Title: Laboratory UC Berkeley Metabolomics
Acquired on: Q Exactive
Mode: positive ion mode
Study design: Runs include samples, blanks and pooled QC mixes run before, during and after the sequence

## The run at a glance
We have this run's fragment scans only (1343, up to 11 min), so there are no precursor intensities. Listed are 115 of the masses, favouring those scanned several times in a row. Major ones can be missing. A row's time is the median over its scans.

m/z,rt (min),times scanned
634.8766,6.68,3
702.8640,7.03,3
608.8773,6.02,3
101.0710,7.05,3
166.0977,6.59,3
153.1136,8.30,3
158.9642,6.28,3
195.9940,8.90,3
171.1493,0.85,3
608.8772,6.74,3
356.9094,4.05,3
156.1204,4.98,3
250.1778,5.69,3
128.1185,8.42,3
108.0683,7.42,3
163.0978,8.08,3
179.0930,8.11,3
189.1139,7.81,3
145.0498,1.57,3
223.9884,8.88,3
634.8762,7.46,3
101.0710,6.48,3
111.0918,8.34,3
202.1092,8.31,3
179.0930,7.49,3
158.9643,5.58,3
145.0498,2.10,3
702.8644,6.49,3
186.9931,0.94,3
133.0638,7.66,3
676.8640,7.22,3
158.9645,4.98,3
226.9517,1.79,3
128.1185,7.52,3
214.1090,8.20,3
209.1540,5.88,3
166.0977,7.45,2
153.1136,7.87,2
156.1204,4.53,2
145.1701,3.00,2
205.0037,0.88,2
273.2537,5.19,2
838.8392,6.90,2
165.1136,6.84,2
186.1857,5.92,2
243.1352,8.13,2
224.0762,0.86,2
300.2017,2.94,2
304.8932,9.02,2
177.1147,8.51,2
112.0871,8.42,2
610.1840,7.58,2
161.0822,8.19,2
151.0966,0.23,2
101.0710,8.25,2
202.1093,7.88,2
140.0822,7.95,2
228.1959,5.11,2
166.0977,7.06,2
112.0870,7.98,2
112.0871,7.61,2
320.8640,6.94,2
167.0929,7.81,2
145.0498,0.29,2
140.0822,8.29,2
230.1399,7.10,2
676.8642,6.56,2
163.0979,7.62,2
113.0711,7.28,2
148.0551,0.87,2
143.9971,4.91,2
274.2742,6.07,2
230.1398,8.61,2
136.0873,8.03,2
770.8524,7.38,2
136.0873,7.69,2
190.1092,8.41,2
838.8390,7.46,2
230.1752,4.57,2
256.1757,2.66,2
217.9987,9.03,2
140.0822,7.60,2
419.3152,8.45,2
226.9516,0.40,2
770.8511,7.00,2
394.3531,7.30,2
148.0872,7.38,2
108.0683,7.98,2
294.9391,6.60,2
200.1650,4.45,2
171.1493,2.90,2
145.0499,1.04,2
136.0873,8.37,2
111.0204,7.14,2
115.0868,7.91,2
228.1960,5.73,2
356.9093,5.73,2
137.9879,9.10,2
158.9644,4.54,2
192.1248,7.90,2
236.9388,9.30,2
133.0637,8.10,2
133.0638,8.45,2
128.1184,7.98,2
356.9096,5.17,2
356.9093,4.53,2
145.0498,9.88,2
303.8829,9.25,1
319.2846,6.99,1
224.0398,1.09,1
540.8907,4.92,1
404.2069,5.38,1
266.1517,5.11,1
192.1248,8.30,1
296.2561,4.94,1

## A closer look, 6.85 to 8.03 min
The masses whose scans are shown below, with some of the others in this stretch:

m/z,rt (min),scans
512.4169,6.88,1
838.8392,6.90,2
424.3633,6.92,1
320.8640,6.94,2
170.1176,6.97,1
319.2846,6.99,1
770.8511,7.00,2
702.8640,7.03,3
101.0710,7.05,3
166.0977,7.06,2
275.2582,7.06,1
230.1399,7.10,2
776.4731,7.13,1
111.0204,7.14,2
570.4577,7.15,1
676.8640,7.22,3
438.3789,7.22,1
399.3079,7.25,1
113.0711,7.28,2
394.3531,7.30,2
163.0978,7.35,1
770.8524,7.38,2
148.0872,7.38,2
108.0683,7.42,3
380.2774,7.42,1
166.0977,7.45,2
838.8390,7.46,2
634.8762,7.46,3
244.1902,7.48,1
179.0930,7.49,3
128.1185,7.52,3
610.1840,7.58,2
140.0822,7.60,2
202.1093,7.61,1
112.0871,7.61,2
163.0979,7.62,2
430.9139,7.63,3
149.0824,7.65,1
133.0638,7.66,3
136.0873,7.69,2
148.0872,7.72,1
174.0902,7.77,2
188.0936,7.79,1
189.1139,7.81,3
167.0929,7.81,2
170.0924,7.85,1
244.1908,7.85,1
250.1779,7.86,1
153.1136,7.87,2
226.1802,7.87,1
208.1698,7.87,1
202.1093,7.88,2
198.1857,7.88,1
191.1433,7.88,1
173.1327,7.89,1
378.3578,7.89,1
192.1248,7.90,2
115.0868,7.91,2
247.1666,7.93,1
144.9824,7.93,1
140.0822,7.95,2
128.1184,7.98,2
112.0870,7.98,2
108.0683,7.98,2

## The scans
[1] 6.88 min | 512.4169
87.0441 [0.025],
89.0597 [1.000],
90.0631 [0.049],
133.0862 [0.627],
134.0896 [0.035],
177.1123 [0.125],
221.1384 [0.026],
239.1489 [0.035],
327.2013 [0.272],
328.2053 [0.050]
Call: C26H58NO8+; most likely C26H54O8 as [M+NH4]+. No structure assigned. (p = 0.96).
Peaks: 89.0597 C4H9O2+; 133.0862 C6H13O3+; 177.1123 C8H17O4+; 327.2013 C14H31O8+ loss of C12H27N

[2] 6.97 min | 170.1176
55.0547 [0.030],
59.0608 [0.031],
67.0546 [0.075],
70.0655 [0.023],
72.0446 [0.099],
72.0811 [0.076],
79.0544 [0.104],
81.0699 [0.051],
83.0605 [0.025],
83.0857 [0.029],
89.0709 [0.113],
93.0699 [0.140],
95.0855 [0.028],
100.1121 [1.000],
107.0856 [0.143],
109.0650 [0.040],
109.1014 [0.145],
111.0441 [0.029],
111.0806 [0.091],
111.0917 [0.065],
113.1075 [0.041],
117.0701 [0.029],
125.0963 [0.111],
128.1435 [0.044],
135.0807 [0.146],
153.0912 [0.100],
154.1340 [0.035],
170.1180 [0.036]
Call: Ion formula probably C9H16NO2+. (p = 0.87).
Peaks: 67.0546 C5H7+ loss of C4H9NO2; 72.0446 C3H6NO+ loss of C6H10O; 72.0811 C4H10N+ loss of C5H6O2; 79.0544 C6H7+ loss of C3H9NO2; 81.0699 C6H9+ loss of C3H7NO2; 93.0699 C7H9+ loss of C2H7NO2; 100.1121 C6H14N+ loss of C3H2O2; 107.0856 C8H11+ loss of CH5NO2; 109.0650 C7H9O+ loss of C2H7NO; 109.1014 C8H13+ loss of CH3NO2; 111.0806 C7H11O+ loss of C2H5NO; 125.0963 C8H13O+ loss of CH3NO; 135.0807 C9H11O+ loss of H2O + NH3; 153.0912 C9H13O2+ loss of NH3; 170.1180 precursor

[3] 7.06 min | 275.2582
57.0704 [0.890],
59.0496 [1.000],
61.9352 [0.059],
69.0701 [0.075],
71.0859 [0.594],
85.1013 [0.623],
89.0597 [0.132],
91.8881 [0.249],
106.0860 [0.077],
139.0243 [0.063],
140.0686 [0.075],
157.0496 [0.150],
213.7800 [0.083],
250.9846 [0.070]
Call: C16H35O3+; most likely C16H34O3 as [M+H]+. No structure assigned. (p = 0.95).
Possible structures for C16H34O3 [M+H]+ (probability): 1-(1-decoxypropan-2-yloxy)propan-2-ol, CCCCCCCCCCOCC(C)OCC(C)O, p=0.11; CC(C)CCCC(C)CCOCC(C)OCC(C)O (in silico), p=0.08; other, p=0.81
Peaks: 57.0704 C4H9+; 59.0496 C3H7O+; 69.0701 C5H9+; 71.0859 C5H11+; 85.1013 C6H13+ loss of C10H22O3

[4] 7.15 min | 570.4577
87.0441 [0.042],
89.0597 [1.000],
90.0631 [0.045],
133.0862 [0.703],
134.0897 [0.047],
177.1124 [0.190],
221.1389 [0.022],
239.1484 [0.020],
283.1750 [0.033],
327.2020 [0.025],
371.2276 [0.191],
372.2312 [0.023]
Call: C29H64NO9+; most likely C29H60O9 as [M+NH4]+. No structure assigned. (p = 0.96). Class: Organooxygen compounds.
Possible structures for C29H60O9 [M+NH4]+ (probability): CCCCCCCCCCCC(C)OCCOCCOCCOCCOCCOCCOCCOCCO, p=0.26; CCCCCCCCCCCCCOCCOCCOCCOCCOCCOCCOCCOCCO, p=0.14; CCCCCCCCCCC(CC)OCCOCCOCCOCCOCCOCCOCCOCCO (in silico), p=0.04; CCCCCCC(CCCCCC)OCCOCCOCCOCCOCCOCCOCCOCCO (in silico), p=0.03; other, p=0.53
Peaks: 87.0441 C4H7O2+; 89.0597 C4H9O2+; 133.0862 C6H13O3+; 177.1124 C8H17O4+; 371.2276 C16H35O9+ loss of C13H29N

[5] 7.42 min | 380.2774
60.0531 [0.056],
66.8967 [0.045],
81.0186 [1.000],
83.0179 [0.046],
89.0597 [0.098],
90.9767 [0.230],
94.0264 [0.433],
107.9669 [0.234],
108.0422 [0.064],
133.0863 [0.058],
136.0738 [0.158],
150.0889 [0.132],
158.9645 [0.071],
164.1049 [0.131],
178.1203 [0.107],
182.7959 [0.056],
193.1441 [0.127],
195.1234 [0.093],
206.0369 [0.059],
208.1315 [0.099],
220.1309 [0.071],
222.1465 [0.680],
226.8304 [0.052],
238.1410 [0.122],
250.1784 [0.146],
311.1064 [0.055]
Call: Fragments with one fitting formula: 133.0863 C6H13O3+, 89.0597 C4H9O2+. Formula: undetermined. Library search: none.

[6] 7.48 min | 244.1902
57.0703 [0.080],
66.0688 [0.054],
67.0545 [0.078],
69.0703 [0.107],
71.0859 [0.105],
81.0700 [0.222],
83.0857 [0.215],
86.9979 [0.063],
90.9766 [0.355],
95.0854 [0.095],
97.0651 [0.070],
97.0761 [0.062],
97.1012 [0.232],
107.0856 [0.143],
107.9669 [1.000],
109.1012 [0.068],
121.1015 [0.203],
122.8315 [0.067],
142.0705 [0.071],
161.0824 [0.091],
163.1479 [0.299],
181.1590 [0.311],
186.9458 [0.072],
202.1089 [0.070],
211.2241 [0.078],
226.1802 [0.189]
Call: C13H26NO3+; most likely C13H25NO3 as [M+H]+. No structure assigned. (p = 0.91).
Possible structures for C13H25NO3 [M+H]+ (probability): 13-amino-13-oxotridecanoic acid, NC(=O)CCCCCCCCCCCC(=O)O (in silico), p=0.12; other, p=0.88
Peaks: 57.0703 C4H9+ loss of C9H17NO3; 67.0545 C5H7+ loss of C8H19NO3; 69.0703 C5H9+ loss of C8H17NO3; 71.0859 C5H11+ loss of C8H15NO3; 81.0700 C6H9+ loss of C7H17NO3; 83.0857 C6H11+ loss of C7H15NO3; 95.0854 C7H11+ loss of C6H15NO3; 97.0651 C6H9O+ loss of C7H17NO2; 97.1012 C7H13+ loss of C6H13NO3; 107.0856 C8H11+; 109.1012 C8H13+ loss of C5H13NO3; 121.1015 C9H13+; 163.1479 C12H19+; 181.1590 C12H21O+ loss of CH5NO2; 226.1802 C13H24NO2+ loss of H2O

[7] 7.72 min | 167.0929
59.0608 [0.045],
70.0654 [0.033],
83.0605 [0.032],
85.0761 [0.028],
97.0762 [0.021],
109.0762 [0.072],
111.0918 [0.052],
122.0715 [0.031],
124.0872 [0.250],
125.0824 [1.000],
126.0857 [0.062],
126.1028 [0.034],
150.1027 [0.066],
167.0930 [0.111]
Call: C7H11N4O+; most likely C7H10N4O as [M+H]+. No structure assigned. (p = 0.95).
Possible structures for C7H10N4O [M+H]+ (probability): CC(=O)Nc1nc(C)nc(C)n1 (in silico), p=0.06; CC(=O)Nc1nnc(C)c(C)n1 (in silico), p=0.05; N-[6-(methylamino)pyrimidin-4-yl]acetamide, CNc1cc(NC(C)=O)ncn1, p=0.04; other, p=0.85
Peaks: 59.0608 C2H7N2+ loss of C5H4N2O; 109.0762 C6H9N2+ loss of CH2N2O; 111.0918 C6H11N2+ loss of CN2O; 124.0872 C6H10N3+ loss of HNCO; 125.0824 C5H9N4+ loss of C2H2O; 167.0930 precursor

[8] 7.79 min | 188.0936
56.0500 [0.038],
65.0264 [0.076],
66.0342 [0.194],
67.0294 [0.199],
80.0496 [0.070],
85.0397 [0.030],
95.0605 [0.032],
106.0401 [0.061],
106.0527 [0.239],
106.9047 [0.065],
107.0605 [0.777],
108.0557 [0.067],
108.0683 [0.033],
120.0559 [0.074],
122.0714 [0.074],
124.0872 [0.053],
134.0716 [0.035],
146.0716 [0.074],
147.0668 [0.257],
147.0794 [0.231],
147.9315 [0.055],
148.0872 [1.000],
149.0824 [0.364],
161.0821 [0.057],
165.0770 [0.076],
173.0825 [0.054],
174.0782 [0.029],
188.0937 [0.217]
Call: Ion formula probably C9H10N5+. May be an in-source fragment. (p = 0.54).
Peaks: 66.0342 C4H4N+ loss of C5H6N4; 67.0294 C3H3N2+ loss of C6H7N3; 80.0496 C5H6N+ loss of C4H4N4; 106.0401 C5H4N3+ loss of C4H6N2; 106.0527 C6H6N2+•; 107.0605 C6H7N2+ loss of C3H3N3; 120.0559 C6H6N3+ loss of C3H4N2; 122.0714 C6H8N3+ loss of C3H2N2; 146.0716 C8H8N3+ loss of CH2N2; 147.0668 C7H7N4+ loss of C2H3N; 147.0794 C8H9N3+•; 148.0872 C8H10N3+ loss of CN2; 149.0824 C7H9N4+ loss of C2HN; 161.0821 C8H9N4+ loss of HCN; 188.0937 precursor

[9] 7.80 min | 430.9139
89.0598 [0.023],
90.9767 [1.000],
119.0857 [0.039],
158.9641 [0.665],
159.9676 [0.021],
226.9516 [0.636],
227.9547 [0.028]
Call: Likely salt cluster ion. (p = 0.84)

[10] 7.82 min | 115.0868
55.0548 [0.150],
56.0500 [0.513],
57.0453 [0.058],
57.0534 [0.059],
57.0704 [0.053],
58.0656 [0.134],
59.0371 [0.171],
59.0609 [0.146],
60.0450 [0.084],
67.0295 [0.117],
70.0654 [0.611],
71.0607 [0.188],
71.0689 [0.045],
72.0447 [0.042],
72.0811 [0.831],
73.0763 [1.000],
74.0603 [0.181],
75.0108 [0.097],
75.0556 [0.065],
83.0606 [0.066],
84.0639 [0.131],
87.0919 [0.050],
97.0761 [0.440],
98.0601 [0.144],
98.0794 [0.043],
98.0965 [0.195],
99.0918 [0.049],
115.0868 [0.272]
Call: C5H11N2O+; most likely C5H10N2O as [M+H]+. No structure assigned. (p = 0.90).
Peaks: 55.0548 C4H7+ loss of CH4N2O; 56.0500 C3H6N+ loss of C2H5NO; 57.0453 C2H5N2+ loss of C3H6O; 57.0704 C4H9+ loss of CH2N2O; 58.0656 C3H8N+ loss of C2H3NO; 59.0609 C2H7N2+ loss of C3H4O; 60.0450 C2H6NO+ loss of C3H5N; 67.0295 C3H3N2+; 70.0654 C4H8N+ loss of CH3NO; 71.0607 C3H7N2+ loss of C2H4O; 72.0447 C3H6NO+ loss of C2H5N; 72.0811 C4H10N+ loss of HNCO; 73.0763 C3H9N2+ loss of C2H2O; 74.0603 C3H8NO+ loss of C2H3N; 75.0556 C2H7N2O+ loss of C3H4; 83.0606 C4H7N2+ loss of CH4O; 87.0919 C4H11N2+ loss of CO; 97.0761 C5H9N2+ loss of H2O; 98.0601 C5H8NO+ loss of NH3; 115.0868 precursor

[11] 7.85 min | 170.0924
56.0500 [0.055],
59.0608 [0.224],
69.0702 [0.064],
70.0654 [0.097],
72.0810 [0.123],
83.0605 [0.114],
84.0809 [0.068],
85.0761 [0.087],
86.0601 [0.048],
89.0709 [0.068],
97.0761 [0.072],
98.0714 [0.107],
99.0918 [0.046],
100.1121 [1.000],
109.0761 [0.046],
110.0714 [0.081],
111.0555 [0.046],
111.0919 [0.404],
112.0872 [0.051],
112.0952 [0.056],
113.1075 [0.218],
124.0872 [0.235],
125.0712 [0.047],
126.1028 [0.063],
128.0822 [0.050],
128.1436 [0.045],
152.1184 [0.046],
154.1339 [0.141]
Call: C7H12N3O2+; most likely C7H11N3O2 as [M+H]+. No structure assigned. Some main peaks are unassigned, so the spectrum may be mixed.

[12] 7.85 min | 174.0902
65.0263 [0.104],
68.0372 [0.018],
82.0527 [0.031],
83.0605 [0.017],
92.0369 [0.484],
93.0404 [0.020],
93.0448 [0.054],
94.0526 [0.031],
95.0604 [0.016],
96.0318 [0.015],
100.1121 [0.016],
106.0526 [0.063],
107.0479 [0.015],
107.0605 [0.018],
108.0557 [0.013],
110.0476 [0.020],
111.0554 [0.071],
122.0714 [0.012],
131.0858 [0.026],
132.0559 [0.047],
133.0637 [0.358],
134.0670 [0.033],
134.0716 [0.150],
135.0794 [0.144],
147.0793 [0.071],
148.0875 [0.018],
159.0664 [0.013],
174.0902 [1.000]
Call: Neutral losses: HCN to 147.0793. Fragments with one fitting formula: 131.0858 C10H11+. Formula: undetermined. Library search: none.

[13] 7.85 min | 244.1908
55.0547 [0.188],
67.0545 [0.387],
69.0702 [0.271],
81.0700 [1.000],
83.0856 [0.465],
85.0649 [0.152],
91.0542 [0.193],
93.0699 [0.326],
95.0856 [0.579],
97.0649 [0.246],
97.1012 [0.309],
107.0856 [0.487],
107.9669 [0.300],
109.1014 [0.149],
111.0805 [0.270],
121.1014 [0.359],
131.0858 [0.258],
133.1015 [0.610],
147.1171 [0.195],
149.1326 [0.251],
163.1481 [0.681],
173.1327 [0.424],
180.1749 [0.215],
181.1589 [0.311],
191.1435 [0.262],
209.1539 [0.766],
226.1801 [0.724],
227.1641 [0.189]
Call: The ion is C13H26NO3+. (p = 1.00).
Possible structures for C13H25NO3 [M+H]+ (probability): 13-amino-13-oxotridecanoic acid, NC(=O)CCCCCCCCCCCC(=O)O (in silico), p=0.13; other, p=0.87
Peaks: 55.0547 C4H7+ loss of C9H19NO3; 67.0545 C5H7+ loss of C8H19NO3; 69.0702 C5H9+ loss of C8H17NO3; 81.0700 C6H9+ loss of C7H17NO3; 83.0856 C6H11+ loss of C7H15NO3; 85.0649 C5H9O+ loss of C8H17NO2; 91.0542 C7H7+; 93.0699 C7H9+; 95.0856 C7H11+ loss of C6H15NO3; 97.0649 C6H9O+ loss of C7H17NO2; 97.1012 C7H13+ loss of C6H13NO3; 107.0856 C8H11+; 109.1014 C8H13+ loss of C5H13NO3; 111.0805 C7H11O+ loss of C6H15NO2; 121.1014 C9H13+; 131.0858 C10H11+; 133.1015 C10H13+; 147.1171 C11H15+; 149.1326 C11H17+; 163.1481 C12H19+; 173.1327 C13H17+; 180.1749 C12H22N+ loss of CH2O2 + H2O; 181.1589 C12H21O+ loss of CH5NO2; 191.1435 C13H19O+ loss of 2 H2O + NH3; 209.1539 C13H21O2+ loss of H2O + NH3; 226.1801 C13H24NO2+ loss of H2O; 227.1641 C13H23O3+ loss of NH3

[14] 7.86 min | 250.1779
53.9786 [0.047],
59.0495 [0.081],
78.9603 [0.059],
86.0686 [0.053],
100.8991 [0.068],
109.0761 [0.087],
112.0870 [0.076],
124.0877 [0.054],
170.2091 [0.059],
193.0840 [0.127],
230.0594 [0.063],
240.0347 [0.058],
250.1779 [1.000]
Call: The ion is C13H25NNaO2+. This ion alone may not settle the call.

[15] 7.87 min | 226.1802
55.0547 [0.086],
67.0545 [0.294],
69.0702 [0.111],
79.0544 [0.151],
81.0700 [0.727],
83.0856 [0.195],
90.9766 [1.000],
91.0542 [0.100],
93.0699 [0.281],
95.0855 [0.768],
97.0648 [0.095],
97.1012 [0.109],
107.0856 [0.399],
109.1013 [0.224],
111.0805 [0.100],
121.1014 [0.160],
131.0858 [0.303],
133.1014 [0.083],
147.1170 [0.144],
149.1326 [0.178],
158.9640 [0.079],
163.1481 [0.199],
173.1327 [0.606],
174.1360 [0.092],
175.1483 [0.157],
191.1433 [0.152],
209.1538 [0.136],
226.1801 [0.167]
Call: The ion is C13H24NO2+. (p = 1.00).
Peaks: 55.0547 C4H7+ loss of C9H17NO2; 67.0545 C5H7+ loss of C8H17NO2; 69.0702 C5H9+ loss of C8H15NO2; 79.0544 C6H7+ loss of C7H17NO2; 81.0700 C6H9+ loss of C7H15NO2; 83.0856 C6H11+ loss of C7H13NO2; 91.0542 C7H7+; 93.0699 C7H9+ loss of C6H15NO2; 95.0855 C7H11+ loss of C6H13NO2; 97.0648 C6H9O+ loss of C7H15NO; 97.1012 C7H13+ loss of C6H11NO2; 107.0856 C8H11+ loss of C5H13NO2; 109.1013 C8H13+ loss of C5H11NO2; 111.0805 C7H11O+ loss of C6H13NO; 121.1014 C9H13+ loss of C4H11NO2; 131.0858 C10H11+; 133.1014 C10H13+; 147.1170 C11H15+; 149.1326 C11H17+ loss of C2H7NO2; 163.1481 C12H19+ loss of CH5NO2; 173.1327 C13H17+ loss of 2 H2O + NH3; 191.1433 C13H19O+ loss of H2O + NH3; 209.1538 C13H21O2+ loss of NH3; 226.1801 precursor

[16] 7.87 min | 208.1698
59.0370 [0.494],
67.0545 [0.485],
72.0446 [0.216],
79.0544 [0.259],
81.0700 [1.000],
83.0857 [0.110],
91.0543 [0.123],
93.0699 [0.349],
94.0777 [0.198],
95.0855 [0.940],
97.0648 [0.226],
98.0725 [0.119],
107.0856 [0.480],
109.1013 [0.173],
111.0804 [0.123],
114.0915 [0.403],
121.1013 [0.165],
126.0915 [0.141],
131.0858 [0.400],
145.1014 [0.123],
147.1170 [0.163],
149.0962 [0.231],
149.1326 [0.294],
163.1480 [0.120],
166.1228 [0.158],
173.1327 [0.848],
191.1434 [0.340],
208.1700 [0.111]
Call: Tentatively the lipid FA 13:3 amide (C13H21NO, [M+H]+). (p = 0.55).
Peaks: 67.0545 C5H7+ loss of C8H15NO; 72.0446 C3H6NO+ loss of C10H16; 79.0544 C6H7+ loss of C7H15NO; 81.0700 C6H9+ loss of C7H13NO; 83.0857 C6H11+ loss of C7H11NO; 91.0543 C7H7+ loss of C6H15NO; 93.0699 C7H9+ loss of C6H13NO; 95.0855 C7H11+ loss of C6H11NO; 97.0648 C6H9O+ loss of C7H13N; 107.0856 C8H11+ loss of C5H11NO; 109.1013 C8H13+ loss of C5H9NO; 111.0804 C7H11O+ loss of C6H11N; 114.0915 C6H12NO+ loss of C7H10; 121.1013 C9H13+ loss of C4H9NO; 126.0915 C7H12NO+ loss of C6H10; 131.0858 C10H11+; 145.1014 C11H13+; 147.1170 C11H15+ loss of C2H7NO; 149.0962 C10H13O+ loss of C3H9N; 149.1326 C11H17+ loss of C2H5NO; 163.1480 C12H19+ loss of CH3NO; 166.1228 C10H16NO+ loss of C3H6; 173.1327 C13H17+ loss of H2O + NH3; 191.1434 C13H19O+ loss of NH3; 208.1700 precursor

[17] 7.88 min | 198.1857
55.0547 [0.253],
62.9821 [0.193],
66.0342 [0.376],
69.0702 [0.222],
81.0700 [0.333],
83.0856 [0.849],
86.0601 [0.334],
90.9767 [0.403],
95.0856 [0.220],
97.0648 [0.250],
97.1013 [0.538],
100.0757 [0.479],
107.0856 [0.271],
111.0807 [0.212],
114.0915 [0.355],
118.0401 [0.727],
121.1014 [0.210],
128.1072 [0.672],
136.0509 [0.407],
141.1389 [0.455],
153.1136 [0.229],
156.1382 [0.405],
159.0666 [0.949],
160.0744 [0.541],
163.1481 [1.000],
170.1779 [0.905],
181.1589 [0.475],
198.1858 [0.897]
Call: The ion is C12H24NO+. May be an in-source fragment. (p = 1.00).
Peaks: 55.0547 C4H7+ loss of C8H17NO; 66.0342 C4H4N+; 69.0702 C5H9+ loss of C7H15NO; 81.0700 C6H9+ loss of C6H15NO; 83.0856 C6H11+ loss of C6H13NO; 86.0601 C4H8NO+ loss of C8H16; 95.0856 C7H11+ loss of C5H13NO; 97.0648 C6H9O+ loss of C6H15N; 97.1013 C7H13+ loss of C5H11NO; 100.0757 C5H10NO+ loss of C7H14; 107.0856 C8H11+; 111.0807 C7H11O+ loss of C5H13N; 114.0915 C6H12NO+ loss of C6H12; 121.1014 C9H13+; 128.1072 C7H14NO+ loss of C5H10; 156.1382 C9H18NO+ loss of C3H6; 163.1481 C12H19+ loss of H2O + NH3; 181.1589 C12H21O+ loss of NH3; 198.1858 precursor

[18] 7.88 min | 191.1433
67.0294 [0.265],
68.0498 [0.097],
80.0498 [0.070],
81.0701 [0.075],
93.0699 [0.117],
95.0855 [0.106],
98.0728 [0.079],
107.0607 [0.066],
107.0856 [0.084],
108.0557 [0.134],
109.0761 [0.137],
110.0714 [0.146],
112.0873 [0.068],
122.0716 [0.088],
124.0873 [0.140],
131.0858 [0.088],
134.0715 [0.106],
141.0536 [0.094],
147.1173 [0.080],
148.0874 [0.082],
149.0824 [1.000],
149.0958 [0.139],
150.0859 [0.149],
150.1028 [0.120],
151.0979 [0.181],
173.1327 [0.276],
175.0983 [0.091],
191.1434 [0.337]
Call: Comes out with scan 16, and together they fit one molecule, C13H21NO, as [M+H]+ there and [M+H-NH3]+ here. So this ion is probably C13H19O+.

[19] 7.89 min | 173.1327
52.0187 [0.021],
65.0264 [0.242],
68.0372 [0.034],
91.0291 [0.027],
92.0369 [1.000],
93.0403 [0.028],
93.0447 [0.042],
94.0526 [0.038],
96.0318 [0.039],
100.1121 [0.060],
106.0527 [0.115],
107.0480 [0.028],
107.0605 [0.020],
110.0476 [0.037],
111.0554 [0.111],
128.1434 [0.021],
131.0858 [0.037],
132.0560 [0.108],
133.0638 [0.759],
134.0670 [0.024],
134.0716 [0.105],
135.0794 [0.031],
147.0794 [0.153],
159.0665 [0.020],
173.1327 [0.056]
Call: Ion formula probably C13H17+. This ion alone may not settle the call. Some main peaks are unassigned, so the spectrum may be mixed.

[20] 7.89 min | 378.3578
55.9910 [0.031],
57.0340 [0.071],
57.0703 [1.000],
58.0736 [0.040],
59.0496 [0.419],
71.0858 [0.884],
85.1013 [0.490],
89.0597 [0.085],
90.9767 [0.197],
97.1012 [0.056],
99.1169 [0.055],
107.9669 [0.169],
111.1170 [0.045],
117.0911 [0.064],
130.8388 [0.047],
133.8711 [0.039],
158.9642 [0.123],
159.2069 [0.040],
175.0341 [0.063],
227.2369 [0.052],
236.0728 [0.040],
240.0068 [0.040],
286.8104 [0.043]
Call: [M+NH4]+ of C21H44O4; a weak lead is 1-[1-(1-dodecoxypropan-2-yloxy)propan-2-yloxy]propan-2-ol, CCCCCCCCCCCCOCC(C)OCC(C)OCC(C)O or something close to it. (p = 0.67). Class: Organooxygen compounds.
Peaks: 57.0340 C3H5O+; 57.0703 C4H9+; 59.0496 C3H7O+; 71.0858 C5H11+; 85.1013 C6H13+; 97.1012 C7H13+; 99.1169 C7H15+; 111.1170 C8H15+; 117.0911 C6H13O2+

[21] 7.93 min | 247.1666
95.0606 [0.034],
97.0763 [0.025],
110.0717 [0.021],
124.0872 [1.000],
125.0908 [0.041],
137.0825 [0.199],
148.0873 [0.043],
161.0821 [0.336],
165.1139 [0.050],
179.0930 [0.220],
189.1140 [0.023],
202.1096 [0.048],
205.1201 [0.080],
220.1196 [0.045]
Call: The ion is C12H19N6+. (p = 0.97).
Peaks: 124.0872 C6H10N3+ loss of C6H9N3; 137.0825 C6H9N4+ loss of C6H10N2; 148.0873 C8H10N3+ loss of C4H9N3; 161.0821 C8H9N4+ loss of C4H10N2; 165.1139 C8H13N4+ loss of C4H6N2; 202.1096 C10H12N5+ loss of C2H7N; 205.1201 C9H13N6+ loss of C3H6

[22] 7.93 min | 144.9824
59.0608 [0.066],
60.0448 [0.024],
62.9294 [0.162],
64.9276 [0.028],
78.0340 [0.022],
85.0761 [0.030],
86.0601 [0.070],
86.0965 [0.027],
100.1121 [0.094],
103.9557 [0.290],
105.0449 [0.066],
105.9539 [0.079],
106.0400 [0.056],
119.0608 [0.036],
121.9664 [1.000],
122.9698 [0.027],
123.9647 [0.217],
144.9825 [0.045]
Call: Likely inorganic or metal-containing ion. (p = 0.80)

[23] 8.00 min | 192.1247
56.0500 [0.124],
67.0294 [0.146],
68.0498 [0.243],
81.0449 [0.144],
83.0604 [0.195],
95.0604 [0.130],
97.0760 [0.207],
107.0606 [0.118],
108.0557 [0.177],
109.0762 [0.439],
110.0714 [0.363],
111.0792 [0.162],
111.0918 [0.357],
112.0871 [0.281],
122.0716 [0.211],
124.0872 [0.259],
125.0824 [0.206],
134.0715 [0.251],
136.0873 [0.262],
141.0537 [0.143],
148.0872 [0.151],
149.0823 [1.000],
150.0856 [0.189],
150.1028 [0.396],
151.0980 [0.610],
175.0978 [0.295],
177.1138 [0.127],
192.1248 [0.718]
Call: Ion formula probably C9H14N5+. (p = 0.88).
Peaks: 56.0500 C3H6N+ loss of C6H8N4; 67.0294 C3H3N2+ loss of C6H11N3; 68.0498 C4H6N+ loss of C5H8N4; 81.0449 C4H5N2+ loss of C5H9N3; 83.0604 C4H7N2+ loss of C5H7N3; 95.0604 C5H7N2+ loss of C4H7N3; 97.0760 C5H9N2+ loss of C4H5N3; 107.0606 C6H7N2+ loss of C3H7N3; 108.0557 C5H6N3+ loss of C4H8N2; 109.0762 C6H9N2+ loss of C3H5N3; 110.0714 C5H8N3+ loss of C4H6N2; 111.0918 C6H11N2+ loss of C3H3N3; 112.0871 C5H10N3+ loss of C4H4N2; 122.0716 C6H8N3+ loss of C3H6N2; 124.0872 C6H10N3+ loss of C3H4N2; 125.0824 C5H9N4+ loss of C4H5N; 134.0715 C7H8N3+ loss of C2H6N2; 136.0873 C7H10N3+ loss of C2H4N2; 148.0872 C8H10N3+ loss of CH4N2; 149.0823 C7H9N4+ loss of C2H5N; 150.1028 C8H12N3+ loss of CH2N2; 151.0980 C7H11N4+ loss of C2H3N; 175.0978 C9H11N4+ loss of NH3; 192.1248 precursor

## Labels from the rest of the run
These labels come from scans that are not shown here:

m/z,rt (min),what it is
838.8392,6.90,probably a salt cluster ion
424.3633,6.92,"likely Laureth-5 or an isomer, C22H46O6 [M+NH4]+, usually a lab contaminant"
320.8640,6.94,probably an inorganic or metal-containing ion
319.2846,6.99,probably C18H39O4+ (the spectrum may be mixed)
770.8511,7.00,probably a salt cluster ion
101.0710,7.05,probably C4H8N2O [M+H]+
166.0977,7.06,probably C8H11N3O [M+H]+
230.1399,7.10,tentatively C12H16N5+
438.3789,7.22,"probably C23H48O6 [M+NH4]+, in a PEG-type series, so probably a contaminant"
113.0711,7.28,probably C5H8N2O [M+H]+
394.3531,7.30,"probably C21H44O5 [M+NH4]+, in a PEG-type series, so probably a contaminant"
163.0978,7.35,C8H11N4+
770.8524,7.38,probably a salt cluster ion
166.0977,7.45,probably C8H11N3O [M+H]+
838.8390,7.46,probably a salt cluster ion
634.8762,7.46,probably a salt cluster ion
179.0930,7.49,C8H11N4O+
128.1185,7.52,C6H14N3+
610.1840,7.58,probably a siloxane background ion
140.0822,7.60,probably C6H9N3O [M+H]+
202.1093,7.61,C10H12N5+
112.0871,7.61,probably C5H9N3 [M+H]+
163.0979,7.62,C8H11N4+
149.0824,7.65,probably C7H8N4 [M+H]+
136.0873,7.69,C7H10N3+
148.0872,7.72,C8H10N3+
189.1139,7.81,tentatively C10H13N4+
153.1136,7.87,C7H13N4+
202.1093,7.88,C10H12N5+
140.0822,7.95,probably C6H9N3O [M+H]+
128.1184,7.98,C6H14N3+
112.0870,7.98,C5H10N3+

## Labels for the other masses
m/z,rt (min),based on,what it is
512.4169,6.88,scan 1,"probably C26H54O8 [M+NH4]+, in a PEG-type series, so probably a contaminant"
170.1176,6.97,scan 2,tentatively C9H16NO2+
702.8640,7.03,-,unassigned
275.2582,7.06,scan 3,probably C16H34O3 [M+H]+
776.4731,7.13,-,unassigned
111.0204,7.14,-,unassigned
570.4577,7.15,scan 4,"probably C29H60O9 [M+NH4]+, in a PEG-type series, so probably a contaminant"
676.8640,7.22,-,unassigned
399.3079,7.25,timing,"probably [M+Na]+ of the molecule that gives 394.3531 (C21H44O5), in a PEG-type series, so probably a contaminant"
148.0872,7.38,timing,probably [M+H-H2O]+ of the molecule that gives 166.0977 (C8H11N3O)
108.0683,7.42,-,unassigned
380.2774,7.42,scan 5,unassigned
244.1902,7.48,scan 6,probably C13H25NO3 [M+H]+
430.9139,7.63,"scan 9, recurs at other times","probably a salt cluster ion (perhaps background, or a peak's tail)"
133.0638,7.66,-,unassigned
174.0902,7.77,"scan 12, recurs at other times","unassigned (perhaps background, or a peak's tail)"
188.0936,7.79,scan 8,tentatively C9H10N5+
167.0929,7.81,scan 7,probably C7H10N4O [M+H]+
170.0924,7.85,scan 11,probably C7H11N3O2 [M+H]+ (the spectrum may be mixed)
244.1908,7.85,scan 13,C13H26NO3+
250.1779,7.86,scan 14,probably C13H25NNaO2+
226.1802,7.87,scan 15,C13H24NO2+
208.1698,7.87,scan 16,"tentatively FA 13:3 amide, C13H21NO [M+H]+"
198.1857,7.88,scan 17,C12H24NO+
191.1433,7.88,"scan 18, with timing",probably [M+H-NH3]+ of the molecule that gives 208.1698 (tentatively FA 13:3 amide)
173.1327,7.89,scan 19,tentatively C13H17+ (the spectrum may be mixed)
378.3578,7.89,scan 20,"tentatively 1-[1-(1-dodecoxypropan-2-yloxy)propan-2-yloxy]propan-2-ol or an isomer, C21H44O4 [M+NH4]+, usually a lab contaminant"
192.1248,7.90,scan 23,tentatively C9H14N5+
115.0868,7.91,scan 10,probably C5H10N2O [M+H]+
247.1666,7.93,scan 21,C12H19N6+
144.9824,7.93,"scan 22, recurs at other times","probably an inorganic or metal-containing ion (perhaps background, or a peak's tail)"
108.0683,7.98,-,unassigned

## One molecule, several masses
- At 7.30 min, 2 masses probably come from one molecule, C21H44O5, in a PEG-type series, so probably a contaminant: 394.3531 [M+NH4]+ and 399.3079 [M+Na]+.
- At 7.45 min, 2 masses probably come from one molecule, C8H11N3O: 166.0977 [M+H]+ and 148.0872 [M+H-H2O]+.
- At 7.87 min, 2 masses probably come from one molecule, tentatively FA 13:3 amide (C13H21NO): 208.1698 [M+H]+ and 191.1433 [M+H-NH3]+.